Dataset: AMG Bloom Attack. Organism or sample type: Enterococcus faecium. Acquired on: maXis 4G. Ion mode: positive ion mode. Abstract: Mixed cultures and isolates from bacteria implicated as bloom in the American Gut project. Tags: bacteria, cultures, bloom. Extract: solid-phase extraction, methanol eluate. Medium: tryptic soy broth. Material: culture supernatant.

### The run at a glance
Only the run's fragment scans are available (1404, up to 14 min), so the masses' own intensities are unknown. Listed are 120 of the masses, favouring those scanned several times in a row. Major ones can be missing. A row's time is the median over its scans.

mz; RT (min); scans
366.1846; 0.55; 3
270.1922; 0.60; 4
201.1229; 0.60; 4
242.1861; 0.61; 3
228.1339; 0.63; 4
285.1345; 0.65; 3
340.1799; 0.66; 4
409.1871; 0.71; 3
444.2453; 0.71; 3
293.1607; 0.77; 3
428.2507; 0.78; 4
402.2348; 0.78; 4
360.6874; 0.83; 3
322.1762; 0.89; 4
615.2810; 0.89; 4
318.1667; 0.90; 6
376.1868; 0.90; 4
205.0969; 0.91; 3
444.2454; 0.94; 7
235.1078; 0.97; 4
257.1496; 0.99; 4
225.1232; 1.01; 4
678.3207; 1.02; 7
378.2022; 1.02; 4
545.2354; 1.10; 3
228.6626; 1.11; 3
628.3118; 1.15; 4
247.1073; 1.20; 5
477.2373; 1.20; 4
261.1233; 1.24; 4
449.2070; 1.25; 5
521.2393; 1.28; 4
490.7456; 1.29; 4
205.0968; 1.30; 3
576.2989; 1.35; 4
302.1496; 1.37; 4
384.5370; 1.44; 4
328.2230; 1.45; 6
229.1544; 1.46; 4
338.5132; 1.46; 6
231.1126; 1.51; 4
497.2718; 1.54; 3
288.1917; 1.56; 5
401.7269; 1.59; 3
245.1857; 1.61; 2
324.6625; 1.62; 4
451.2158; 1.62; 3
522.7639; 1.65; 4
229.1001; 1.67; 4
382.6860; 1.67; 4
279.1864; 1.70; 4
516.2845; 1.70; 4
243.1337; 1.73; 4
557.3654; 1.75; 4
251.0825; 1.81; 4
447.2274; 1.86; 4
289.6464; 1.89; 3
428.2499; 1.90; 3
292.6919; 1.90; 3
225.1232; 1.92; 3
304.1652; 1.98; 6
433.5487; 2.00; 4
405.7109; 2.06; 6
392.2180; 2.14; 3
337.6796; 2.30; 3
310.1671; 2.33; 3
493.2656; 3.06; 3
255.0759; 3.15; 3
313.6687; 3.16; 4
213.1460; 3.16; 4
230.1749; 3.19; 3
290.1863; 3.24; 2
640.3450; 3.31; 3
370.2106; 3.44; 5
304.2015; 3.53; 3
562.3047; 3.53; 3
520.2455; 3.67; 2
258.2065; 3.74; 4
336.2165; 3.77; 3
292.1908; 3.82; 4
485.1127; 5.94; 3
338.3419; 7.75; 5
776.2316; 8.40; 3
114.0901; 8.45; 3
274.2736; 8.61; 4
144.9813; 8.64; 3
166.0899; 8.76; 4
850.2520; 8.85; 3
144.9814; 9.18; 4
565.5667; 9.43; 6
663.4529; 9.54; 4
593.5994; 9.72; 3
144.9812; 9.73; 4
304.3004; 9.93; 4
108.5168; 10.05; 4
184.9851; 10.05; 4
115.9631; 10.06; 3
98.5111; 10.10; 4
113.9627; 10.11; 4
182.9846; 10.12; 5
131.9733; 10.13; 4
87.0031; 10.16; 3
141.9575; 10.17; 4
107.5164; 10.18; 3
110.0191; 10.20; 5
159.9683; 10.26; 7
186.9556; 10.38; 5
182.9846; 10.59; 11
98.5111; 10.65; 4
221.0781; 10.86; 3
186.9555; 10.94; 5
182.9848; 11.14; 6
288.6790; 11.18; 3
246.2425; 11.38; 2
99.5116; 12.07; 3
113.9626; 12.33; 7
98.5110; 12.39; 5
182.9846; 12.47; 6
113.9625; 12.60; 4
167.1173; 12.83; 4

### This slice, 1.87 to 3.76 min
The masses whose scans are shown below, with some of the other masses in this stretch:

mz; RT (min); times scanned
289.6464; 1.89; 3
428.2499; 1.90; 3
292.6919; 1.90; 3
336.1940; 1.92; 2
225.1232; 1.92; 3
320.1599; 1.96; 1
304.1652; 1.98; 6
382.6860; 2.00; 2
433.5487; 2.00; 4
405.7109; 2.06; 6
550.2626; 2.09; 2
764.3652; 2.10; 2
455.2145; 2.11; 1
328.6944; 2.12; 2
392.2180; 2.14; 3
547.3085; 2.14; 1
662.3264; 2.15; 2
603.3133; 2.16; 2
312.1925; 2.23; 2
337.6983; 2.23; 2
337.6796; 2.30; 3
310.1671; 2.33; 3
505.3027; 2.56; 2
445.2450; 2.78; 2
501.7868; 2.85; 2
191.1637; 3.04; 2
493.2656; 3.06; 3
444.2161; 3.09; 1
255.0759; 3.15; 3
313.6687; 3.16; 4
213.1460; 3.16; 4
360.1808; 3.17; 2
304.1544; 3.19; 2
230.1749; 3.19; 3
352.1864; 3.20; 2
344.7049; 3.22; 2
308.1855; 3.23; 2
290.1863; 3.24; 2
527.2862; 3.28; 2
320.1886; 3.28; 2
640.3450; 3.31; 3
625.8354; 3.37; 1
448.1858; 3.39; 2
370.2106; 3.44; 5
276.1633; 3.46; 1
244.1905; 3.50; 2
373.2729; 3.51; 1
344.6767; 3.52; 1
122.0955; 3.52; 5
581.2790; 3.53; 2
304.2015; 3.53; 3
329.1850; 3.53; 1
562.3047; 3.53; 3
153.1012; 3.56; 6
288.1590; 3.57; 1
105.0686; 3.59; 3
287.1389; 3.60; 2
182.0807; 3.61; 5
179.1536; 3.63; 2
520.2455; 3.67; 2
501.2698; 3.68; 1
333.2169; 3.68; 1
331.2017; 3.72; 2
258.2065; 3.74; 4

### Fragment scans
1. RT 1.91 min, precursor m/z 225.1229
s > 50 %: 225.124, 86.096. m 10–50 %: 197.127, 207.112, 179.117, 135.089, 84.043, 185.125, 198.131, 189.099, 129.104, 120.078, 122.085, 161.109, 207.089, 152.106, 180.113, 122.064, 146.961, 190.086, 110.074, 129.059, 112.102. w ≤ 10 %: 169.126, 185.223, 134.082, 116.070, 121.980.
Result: Best ion formula, uncertain: C11H17N2O3+.
Peak assignments: 84.043 = C4H6NO+ loss of C7H11NO2 | 86.096 = C5H12N+ loss of C6H5NO3 | 116.070 = C5H10NO2+ loss of C6H7NO | 134.082 = C5H12NO3+ loss of C6H5N | 152.106 = C9H14NO+ loss of C2H3NO2 | 179.117 = C10H15N2O+ loss of CH2O2 | 190.086 = C11H12NO2+ loss of H2O + NH3 | 197.127 = C10H17N2O2+ loss of CO | 207.112 = C11H15N2O2+ loss of H2O | 225.124 = precursor

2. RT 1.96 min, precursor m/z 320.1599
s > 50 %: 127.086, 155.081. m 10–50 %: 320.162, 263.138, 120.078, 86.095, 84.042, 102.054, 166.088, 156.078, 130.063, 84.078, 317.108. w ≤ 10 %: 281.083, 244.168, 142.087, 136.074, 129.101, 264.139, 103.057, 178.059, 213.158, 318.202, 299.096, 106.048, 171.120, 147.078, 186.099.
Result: Likely formula C16H21N3O4 ([M+H]+, ion C16H22N3O4+). This scan alone may not settle the call.
Peak assignments: 84.042 = C4H6NO+ | 86.095 = C5H12N+ | 102.054 = C4H8NO2+ | 106.048 = C3H8NO3+ | 127.086 = C6H11N2O+ loss of C10H11NO3 | 129.101 = C6H13N2O+ loss of C10H9NO3 | 130.063 = C9H8N+ loss of C7H14N2O4 | 136.074 = C8H10NO+ loss of C8H12N2O3 | 142.087 = C7H12NO2+ loss of C9H10N2O2 | 155.081 = C7H11N2O2+ loss of C9H11NO2 | 156.078 = C11H10N+ loss of C5H12N2O4 | 178.059 = C8H8N3O2+ loss of C8H14O2 | 263.138 = C14H19N2O3+ loss of C2H3NO | 320.162 = precursor
Structure candidates for C16H21N3O4 [M+H]+, most likely first: 0.13 Gly-Pro-Phe, NCC(=O)N1CCCC1C(=O)NC(Cc1ccccc1)C(=O)O | 0.05 NC(=O)C1CCN(C(=O)NC(Cc2ccccc2)C(=O)O)CC1 | 0.82 not listed

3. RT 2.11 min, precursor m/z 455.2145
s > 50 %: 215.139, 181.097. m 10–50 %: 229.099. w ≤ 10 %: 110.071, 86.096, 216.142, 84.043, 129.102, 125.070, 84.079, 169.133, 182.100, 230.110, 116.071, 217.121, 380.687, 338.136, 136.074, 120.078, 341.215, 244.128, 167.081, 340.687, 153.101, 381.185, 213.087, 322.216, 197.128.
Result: Likely formula C20H30N4O8 ([M+H]+, ion C20H31N4O8+).
Peak assignments: 84.043 = C4H6NO+ | 84.079 = C5H10N+ | 86.096 = C5H12N+ | 110.071 = C5H8N3+ | 125.070 = C6H9N2O+ | 129.102 = C6H13N2O+ | 169.133 = C9H17N2O+ | 181.097 = C9H13N2O2+ | 215.139 = C10H19N2O3+
Structure candidates for C20H30N4O8 [M+H]+, most likely first: 0.21 CC(C)C(NC(=O)C1CCCN1C(=O)C(CCC(=O)O)NC(=O)C1CCC(=O)N1)C(=O)O (in silico) | 0.79 not listed

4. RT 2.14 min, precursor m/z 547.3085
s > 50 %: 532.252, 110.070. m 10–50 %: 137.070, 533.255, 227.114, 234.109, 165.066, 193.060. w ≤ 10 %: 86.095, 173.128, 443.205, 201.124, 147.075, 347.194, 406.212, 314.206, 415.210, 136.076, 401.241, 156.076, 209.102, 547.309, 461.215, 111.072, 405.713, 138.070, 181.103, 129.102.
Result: Likely formula C23H42N6O9 ([M+H]+, ion C23H43N6O9+).
Peak assignments: 86.095 = C5H12N+ | 110.070 = C5H8N3+ | 137.070 = C7H9N2O+ | 147.075 = C5H11N2O3+ | 165.066 = C8H9N2O2+ | 173.128 = C8H17N2O2+ | 193.060 = C9H9N2O3+ | 201.124 = C9H17N2O3+ | 227.114 = C9H15N4O3+ | 347.194 = C14H27N4O6+ | 406.212 = C17H32N3O8+ loss of C6H11N3O | 547.309 = precursor

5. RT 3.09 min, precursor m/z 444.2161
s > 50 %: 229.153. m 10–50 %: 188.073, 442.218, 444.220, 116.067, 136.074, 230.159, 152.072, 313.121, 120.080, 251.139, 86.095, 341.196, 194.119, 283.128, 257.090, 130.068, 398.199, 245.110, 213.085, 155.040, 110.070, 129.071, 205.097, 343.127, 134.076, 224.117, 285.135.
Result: Fragments with one fitting formula: 86.095 C5H12N+.

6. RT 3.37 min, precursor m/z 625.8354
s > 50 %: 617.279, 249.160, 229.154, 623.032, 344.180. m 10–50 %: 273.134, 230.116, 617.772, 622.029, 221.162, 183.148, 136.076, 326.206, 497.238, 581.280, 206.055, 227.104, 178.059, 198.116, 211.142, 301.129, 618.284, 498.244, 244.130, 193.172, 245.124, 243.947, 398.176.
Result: Unassigned.

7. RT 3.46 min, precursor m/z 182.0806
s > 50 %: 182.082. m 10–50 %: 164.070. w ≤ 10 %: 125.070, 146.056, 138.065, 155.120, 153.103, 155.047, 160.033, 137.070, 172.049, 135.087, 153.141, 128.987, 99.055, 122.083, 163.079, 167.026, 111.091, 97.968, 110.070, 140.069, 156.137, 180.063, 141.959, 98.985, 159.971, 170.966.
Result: The ion is C9H12NO3+. This scan alone may not settle the call.

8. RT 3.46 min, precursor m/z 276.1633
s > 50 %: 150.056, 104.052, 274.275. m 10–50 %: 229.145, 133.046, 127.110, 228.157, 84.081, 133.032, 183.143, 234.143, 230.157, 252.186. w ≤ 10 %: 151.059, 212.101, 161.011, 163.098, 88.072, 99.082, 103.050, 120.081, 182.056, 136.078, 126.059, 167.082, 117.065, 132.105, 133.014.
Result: Likely Met-C8:0, CCCCCCCC(=O)NC(CCSC)C(=O)O (C13H25NO3S, [M+H]+).
Peak assignments: 84.081 = C5H10N+ loss of C8H16O3S | 104.052 = C4H10NS+ loss of C9H16O3 | 120.081 = C8H10N+ | 127.110 = C8H15O+ (piece *C(=O)CCCCCCC) | 133.032 = C5H9O2S+ (piece *C(CCSC)C(=O)O) | 136.078 = C5H14NOS+ loss of C8H12O2 | 150.056 = C5H12NO2S+ (piece *NC(CCSC)C(=O)O) | 228.157 = C12H22NO3+ loss of CH4S | 230.157 = C12H24NOS+ loss of CH2O2
Structure candidates for C13H25NO3S [M+H]+, most likely first: 0.83 Met-C8:0, CCCCCCCC(=O)NC(CCSC)C(=O)O | 0.17 not listed

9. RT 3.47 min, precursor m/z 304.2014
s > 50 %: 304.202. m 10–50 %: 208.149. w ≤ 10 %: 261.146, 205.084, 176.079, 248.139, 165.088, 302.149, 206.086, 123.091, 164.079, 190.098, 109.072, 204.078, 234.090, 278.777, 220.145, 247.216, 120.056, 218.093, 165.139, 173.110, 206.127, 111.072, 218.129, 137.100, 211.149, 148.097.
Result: Best ion formula, uncertain: C17H26N3O2+. This scan alone may not settle the call.
Peak assignments: 120.056 = C6H6N3+ loss of C11H20O2 | 123.091 = C7H11N2+ loss of C10H15NO2 | 164.079 = C8H10N3O+ loss of C9H16O | 165.139 = C10H17N2+ loss of C7H9NO2 | 176.079 = C9H10N3O+ loss of C8H16O | 206.127 = C11H16N3O+ loss of C6H10O | 211.149 = C16H19+ loss of CH7N3O2 | 218.093 = C11H12N3O2+ loss of C6H14 | 248.139 = C13H18N3O2+ loss of C4H8 | 304.202 = precursor

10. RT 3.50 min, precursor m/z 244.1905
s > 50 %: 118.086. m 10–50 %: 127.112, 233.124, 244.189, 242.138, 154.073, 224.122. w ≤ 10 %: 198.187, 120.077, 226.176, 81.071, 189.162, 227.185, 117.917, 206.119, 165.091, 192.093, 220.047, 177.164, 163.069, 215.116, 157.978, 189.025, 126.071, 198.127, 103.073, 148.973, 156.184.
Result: Likely formula C13H25NO3 ([M+H]+, ion C13H26NO3+). Likely class: Carboxylic acids and derivatives.
Peak assignments: 118.086 = C5H12NO2+ loss of C8H14O | 127.112 = C8H15O+ loss of C5H11NO2 | 244.189 = precursor
Structure candidates for C13H25NO3 [M+H]+, most likely first: 0.20 Val-C8:0, CCCCCCCC(=O)NC(C(=O)O)C(C)C | 0.05 2-(octanoylamino)pentanoic acid, CCCCCCCC(=O)NC(CCC)C(=O)O | 0.75 not listed

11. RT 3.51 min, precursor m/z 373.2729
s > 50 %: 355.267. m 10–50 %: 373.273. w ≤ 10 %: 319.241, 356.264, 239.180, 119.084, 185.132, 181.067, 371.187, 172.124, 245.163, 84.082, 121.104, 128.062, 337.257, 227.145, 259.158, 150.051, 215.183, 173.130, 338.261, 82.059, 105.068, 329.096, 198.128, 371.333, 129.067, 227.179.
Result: The ion is C24H37O3+.

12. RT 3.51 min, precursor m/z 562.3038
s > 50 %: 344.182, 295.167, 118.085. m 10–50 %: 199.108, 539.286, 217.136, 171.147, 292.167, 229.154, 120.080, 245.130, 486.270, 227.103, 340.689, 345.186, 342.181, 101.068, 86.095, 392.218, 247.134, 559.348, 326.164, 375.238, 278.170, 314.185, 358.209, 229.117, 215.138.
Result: Fragments with one fitting formula: 120.080 C8H10N+, 118.085 C5H12NO2+, 86.095 C5H12N+.

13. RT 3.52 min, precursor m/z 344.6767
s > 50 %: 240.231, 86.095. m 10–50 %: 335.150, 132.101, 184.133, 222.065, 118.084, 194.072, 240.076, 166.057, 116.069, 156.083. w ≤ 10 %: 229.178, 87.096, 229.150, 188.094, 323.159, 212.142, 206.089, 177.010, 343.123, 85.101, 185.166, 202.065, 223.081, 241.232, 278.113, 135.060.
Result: Fragments with one fitting formula: 118.084 C5H12NO2+, 116.069 C5H10NO2+, 86.095 C5H12N+, 85.101 C6H13+.

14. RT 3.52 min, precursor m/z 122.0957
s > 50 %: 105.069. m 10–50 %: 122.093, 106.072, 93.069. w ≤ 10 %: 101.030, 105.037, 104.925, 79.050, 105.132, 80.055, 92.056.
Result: The ion is C8H12N+. Likely class: Benzene and substituted derivatives. This scan alone may not settle the call.
Peak assignments: 93.069 = C7H9+ loss of CH3N | 105.069 = C8H9+ loss of NH3

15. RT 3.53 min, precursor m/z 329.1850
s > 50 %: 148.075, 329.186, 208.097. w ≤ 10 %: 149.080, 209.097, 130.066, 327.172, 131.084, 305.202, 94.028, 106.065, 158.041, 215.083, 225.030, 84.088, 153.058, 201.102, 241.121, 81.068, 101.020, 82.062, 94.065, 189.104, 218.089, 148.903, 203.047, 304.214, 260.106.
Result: Best ion formula, uncertain: C19H25N2O3+.
Peak assignments: 148.075 = C9H10NO+ loss of C10H15NO2 | 208.097 = C11H14NO3+ loss of C8H11N | 329.186 = precursor

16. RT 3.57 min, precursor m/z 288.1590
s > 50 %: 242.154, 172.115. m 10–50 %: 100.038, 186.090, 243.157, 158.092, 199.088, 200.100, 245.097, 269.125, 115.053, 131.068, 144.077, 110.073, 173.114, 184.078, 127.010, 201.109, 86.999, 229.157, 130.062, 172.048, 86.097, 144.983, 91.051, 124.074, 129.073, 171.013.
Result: Likely formula C17H21NO3 ([M+H]+, ion C17H22NO3+).

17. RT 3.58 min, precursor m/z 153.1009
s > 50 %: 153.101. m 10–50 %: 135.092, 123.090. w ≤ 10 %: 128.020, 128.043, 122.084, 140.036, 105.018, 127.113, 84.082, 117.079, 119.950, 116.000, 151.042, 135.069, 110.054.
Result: The ion is C8H13N2O+. This scan alone may not settle the call.

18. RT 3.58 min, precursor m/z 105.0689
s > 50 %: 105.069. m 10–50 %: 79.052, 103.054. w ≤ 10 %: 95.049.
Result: The ion is C8H9+.

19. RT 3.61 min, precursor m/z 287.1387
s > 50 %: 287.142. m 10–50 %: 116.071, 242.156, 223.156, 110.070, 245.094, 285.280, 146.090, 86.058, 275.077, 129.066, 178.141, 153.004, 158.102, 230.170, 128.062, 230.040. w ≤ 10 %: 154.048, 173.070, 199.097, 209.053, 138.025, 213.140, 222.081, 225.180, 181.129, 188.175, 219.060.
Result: Fragments with one fitting formula: 146.090 C5H12N3O2+, 116.071 C5H10NO2+, 86.058 C4H8NO+.

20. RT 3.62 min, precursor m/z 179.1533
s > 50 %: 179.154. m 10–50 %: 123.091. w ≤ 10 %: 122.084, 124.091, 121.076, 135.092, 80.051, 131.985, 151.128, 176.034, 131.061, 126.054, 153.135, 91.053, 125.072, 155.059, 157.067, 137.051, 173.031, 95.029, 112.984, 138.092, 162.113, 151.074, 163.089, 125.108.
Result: Best ion formula, uncertain: C11H19N2+.
Peak assignments: 91.053 = C7H7+ loss of C4H12N2 | 121.076 = C7H9N2+ loss of C4H10 | 123.091 = C7H11N2+ loss of C4H8 | 135.092 = C8H11N2+ loss of C3H8 | 179.154 = precursor
Structure candidates for C11H18N2 [M+H]+, most likely first: 0.20 Cc1cnc(C)c(CCC(C)C)n1 | 0.08 2,3-dimethyl-5-(2-methylbutyl)pyrazine, CCC(C)Cc1cnc(C)c(C)n1 | 0.06 5-Isopentyl-2,3-dimethylpyrazine, Cc1ncc(CCC(C)C)nc1C | 0.04 2,5-Dimethyl-3-(2-methylbutyl)pyrazine, CCC(C)Cc1nc(C)cnc1C | 0.62 not listed

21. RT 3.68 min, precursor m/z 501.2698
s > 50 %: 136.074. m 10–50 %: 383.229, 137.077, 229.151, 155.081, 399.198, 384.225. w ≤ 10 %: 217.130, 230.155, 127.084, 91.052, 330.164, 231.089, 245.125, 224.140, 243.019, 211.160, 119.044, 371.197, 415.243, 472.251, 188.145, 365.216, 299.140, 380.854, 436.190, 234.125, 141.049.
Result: Best ion formula, uncertain: C21H37N6O8+. The call may need more than this one scan.
Peak assignments: 119.044 = C3H7N2O3+ | 136.074 = C8H10NO+ | 141.049 = C2H9N2O5+ | 155.081 = C7H11N2O2+ | 231.089 = C16H11N2+ | 299.140 = C10H23N2O8+ | 330.164 = C14H24N3O6+ loss of C7H13N3O2 | 383.229 = C18H31N4O5+ loss of C3H6N2O3

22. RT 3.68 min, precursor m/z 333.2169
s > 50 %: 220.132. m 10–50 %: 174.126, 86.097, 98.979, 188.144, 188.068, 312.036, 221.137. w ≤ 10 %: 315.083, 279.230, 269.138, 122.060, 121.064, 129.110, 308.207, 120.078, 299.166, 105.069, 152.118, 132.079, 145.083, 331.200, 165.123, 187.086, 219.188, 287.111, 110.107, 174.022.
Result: Likely formula C19H28N2O3 ([M+H]+, ion C19H29N2O3+). This scan alone may not settle the call.
Peak assignments: 86.097 = C5H12N+ | 105.069 = C8H9+ | 120.078 = C8H10N+ | 121.064 = C8H9O+ | 122.060 = C7H8NO+ | 132.079 = C9H10N+ | 165.123 = C6H17N2O3+ loss of C13H12 | 174.126 = C12H16N+ loss of C7H13NO3 | 187.086 = C11H11N2O+ loss of C8H18O2 | 188.068 = C11H10NO2+ loss of C8H19NO | 188.144 = C13H18N+ loss of C6H11NO3 | 220.132 = C13H18NO2+ loss of C6H11NO

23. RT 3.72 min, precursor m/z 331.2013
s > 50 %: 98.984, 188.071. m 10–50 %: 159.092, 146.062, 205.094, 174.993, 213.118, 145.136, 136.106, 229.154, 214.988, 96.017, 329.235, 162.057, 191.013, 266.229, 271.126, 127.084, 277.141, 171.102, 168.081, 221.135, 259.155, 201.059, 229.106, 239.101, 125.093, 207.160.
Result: The ion is C19H27N2O3+. This scan alone may not settle the call. Some main peaks are unassigned, so the spectrum may be mixed.

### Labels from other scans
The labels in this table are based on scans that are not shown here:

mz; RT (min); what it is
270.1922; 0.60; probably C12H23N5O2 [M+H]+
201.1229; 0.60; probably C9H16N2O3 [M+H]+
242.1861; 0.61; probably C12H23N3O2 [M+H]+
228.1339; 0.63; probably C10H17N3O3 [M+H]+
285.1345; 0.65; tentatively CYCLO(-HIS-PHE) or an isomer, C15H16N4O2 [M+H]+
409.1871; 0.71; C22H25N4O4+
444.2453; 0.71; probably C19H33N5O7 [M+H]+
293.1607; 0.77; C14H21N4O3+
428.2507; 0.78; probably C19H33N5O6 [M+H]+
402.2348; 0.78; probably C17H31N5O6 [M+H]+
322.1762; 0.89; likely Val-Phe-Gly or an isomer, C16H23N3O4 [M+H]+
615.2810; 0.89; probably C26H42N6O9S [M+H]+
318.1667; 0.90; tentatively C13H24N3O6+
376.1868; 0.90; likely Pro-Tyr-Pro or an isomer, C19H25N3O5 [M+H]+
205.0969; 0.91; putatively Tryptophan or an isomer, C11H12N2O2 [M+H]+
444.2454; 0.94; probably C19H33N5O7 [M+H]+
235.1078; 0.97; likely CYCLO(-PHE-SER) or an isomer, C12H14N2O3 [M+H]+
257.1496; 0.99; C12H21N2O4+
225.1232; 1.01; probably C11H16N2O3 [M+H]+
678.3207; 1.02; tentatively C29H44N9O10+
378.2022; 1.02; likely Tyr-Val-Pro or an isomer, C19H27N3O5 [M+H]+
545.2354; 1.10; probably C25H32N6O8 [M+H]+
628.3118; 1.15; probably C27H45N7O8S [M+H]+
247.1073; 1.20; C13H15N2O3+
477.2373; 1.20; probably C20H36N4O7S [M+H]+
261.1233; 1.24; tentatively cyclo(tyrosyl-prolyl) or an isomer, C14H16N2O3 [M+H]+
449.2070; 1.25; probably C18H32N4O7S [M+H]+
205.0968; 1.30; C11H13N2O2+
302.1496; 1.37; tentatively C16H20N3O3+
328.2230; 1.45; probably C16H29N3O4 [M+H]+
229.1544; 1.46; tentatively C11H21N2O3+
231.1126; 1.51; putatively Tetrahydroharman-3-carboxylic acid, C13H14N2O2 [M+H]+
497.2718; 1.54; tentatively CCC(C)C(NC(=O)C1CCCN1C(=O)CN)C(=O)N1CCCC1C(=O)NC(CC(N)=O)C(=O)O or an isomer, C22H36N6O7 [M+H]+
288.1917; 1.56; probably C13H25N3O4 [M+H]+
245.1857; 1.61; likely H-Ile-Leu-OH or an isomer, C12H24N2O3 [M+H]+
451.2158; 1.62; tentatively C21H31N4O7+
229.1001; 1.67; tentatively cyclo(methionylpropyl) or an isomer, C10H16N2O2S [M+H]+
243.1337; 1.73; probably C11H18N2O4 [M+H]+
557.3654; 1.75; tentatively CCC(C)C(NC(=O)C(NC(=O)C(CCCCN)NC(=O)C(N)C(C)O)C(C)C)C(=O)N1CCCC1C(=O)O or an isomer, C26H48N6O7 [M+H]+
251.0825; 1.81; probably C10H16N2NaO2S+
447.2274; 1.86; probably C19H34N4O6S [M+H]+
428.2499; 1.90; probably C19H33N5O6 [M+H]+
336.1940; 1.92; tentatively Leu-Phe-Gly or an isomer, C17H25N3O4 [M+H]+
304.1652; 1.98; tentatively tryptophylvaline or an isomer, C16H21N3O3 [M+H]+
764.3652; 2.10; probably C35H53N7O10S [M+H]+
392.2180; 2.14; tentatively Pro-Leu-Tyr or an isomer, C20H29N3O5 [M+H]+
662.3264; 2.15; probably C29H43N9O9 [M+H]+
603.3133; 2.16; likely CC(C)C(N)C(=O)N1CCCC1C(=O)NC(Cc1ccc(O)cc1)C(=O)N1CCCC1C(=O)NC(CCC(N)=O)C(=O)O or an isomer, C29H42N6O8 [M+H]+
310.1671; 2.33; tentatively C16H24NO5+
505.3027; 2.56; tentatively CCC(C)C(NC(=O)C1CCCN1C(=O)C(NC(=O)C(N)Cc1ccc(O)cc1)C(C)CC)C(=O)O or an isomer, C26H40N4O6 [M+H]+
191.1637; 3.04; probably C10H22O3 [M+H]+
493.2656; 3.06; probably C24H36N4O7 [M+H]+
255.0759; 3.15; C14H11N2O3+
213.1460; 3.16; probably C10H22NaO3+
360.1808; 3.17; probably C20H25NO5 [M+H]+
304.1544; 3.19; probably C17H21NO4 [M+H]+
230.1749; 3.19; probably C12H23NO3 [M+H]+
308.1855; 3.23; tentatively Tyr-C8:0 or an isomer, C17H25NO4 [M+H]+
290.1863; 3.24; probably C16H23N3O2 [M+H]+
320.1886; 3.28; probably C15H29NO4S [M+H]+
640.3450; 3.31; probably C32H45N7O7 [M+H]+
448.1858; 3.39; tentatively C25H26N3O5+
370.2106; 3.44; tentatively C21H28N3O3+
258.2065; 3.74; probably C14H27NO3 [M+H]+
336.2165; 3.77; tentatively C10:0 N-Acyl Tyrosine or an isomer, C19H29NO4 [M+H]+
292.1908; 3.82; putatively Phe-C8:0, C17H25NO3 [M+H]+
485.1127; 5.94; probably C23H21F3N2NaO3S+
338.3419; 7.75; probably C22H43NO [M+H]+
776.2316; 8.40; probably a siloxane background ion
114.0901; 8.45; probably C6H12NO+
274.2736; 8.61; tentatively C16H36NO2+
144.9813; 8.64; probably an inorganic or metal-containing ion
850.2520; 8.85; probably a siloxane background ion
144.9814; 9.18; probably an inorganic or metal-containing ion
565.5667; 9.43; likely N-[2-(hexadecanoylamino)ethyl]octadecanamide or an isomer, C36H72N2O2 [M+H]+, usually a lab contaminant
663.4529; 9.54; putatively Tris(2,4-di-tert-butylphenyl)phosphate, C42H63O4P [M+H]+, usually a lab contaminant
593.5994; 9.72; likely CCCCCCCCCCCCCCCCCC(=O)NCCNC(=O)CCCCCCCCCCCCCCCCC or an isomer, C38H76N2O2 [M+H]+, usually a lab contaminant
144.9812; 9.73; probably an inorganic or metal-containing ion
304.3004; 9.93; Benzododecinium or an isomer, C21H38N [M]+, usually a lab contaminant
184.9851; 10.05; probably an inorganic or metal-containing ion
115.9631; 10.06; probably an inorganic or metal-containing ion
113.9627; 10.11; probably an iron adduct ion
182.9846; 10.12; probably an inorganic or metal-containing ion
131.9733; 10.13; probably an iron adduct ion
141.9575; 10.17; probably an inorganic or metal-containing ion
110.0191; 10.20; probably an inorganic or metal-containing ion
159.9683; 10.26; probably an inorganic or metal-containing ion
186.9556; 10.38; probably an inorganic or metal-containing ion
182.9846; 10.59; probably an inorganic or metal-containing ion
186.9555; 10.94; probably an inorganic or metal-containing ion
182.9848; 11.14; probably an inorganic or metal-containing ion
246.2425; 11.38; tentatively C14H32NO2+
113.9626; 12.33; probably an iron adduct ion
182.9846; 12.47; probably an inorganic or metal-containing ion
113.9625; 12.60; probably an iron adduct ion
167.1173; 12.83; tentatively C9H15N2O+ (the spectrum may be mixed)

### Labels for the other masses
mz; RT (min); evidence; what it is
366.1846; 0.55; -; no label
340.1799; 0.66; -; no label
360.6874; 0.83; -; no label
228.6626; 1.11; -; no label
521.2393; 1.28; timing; probably [2M+H]+ of the molecule that gives 261.1233 (tentatively cyclo(tyrosyl-prolyl) or an isomer)
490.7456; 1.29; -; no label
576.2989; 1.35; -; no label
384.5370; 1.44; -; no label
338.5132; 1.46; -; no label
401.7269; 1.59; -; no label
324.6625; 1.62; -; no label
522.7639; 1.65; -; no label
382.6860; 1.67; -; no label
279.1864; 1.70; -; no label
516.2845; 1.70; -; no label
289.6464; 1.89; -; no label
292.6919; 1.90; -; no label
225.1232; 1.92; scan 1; tentatively C11H17N2O3+
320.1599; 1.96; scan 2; probably C16H21N3O4 [M+H]+
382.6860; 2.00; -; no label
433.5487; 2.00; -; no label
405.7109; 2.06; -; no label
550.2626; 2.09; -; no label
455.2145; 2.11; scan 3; probably C20H30N4O8 [M+H]+
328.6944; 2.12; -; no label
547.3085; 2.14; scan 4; probably C23H42N6O9 [M+H]+
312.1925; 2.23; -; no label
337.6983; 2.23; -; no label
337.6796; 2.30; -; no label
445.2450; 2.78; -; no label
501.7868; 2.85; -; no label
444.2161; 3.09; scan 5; no label
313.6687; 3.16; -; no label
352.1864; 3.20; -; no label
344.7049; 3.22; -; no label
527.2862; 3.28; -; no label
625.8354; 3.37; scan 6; no label
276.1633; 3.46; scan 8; likely Met-C8:0, C13H25NO3S [M+H]+
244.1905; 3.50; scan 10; probably C13H25NO3 [M+H]+
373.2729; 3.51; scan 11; probably C24H37O3+
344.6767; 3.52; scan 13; no label
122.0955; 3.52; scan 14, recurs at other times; probably C8H12N+ (perhaps background, or a peak's tail)
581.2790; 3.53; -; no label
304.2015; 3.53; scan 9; tentatively C17H26N3O2+
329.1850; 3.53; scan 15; tentatively C19H25N2O3+
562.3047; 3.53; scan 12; no label
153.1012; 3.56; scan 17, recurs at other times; probably C8H13N2O+ (perhaps background, or a peak's tail)
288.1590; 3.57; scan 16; probably C17H21NO3 [M+H]+
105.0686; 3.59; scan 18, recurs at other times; probably C8H9+ (perhaps background, or a peak's tail)
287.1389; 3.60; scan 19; no label
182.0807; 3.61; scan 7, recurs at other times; probably C9H12NO3+ (perhaps background, or a peak's tail)
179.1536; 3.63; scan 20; tentatively C11H19N2+
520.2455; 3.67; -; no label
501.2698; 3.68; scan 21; tentatively C21H37N6O8+
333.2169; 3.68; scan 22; probably C19H28N2O3 [M+H]+
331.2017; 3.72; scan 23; probably C19H27N2O3+ (the spectrum may be mixed)
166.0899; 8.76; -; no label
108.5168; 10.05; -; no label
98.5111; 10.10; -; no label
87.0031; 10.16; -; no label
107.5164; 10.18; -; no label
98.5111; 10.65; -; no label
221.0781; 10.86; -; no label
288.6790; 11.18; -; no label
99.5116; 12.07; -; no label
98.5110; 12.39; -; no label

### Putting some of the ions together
- At 1.24 min, 2 masses probably come from one molecule, tentatively cyclo(tyrosyl-prolyl) or an isomer (C14H16N2O3): 261.1233 [M+H]+ and 521.2393 [2M+H]+.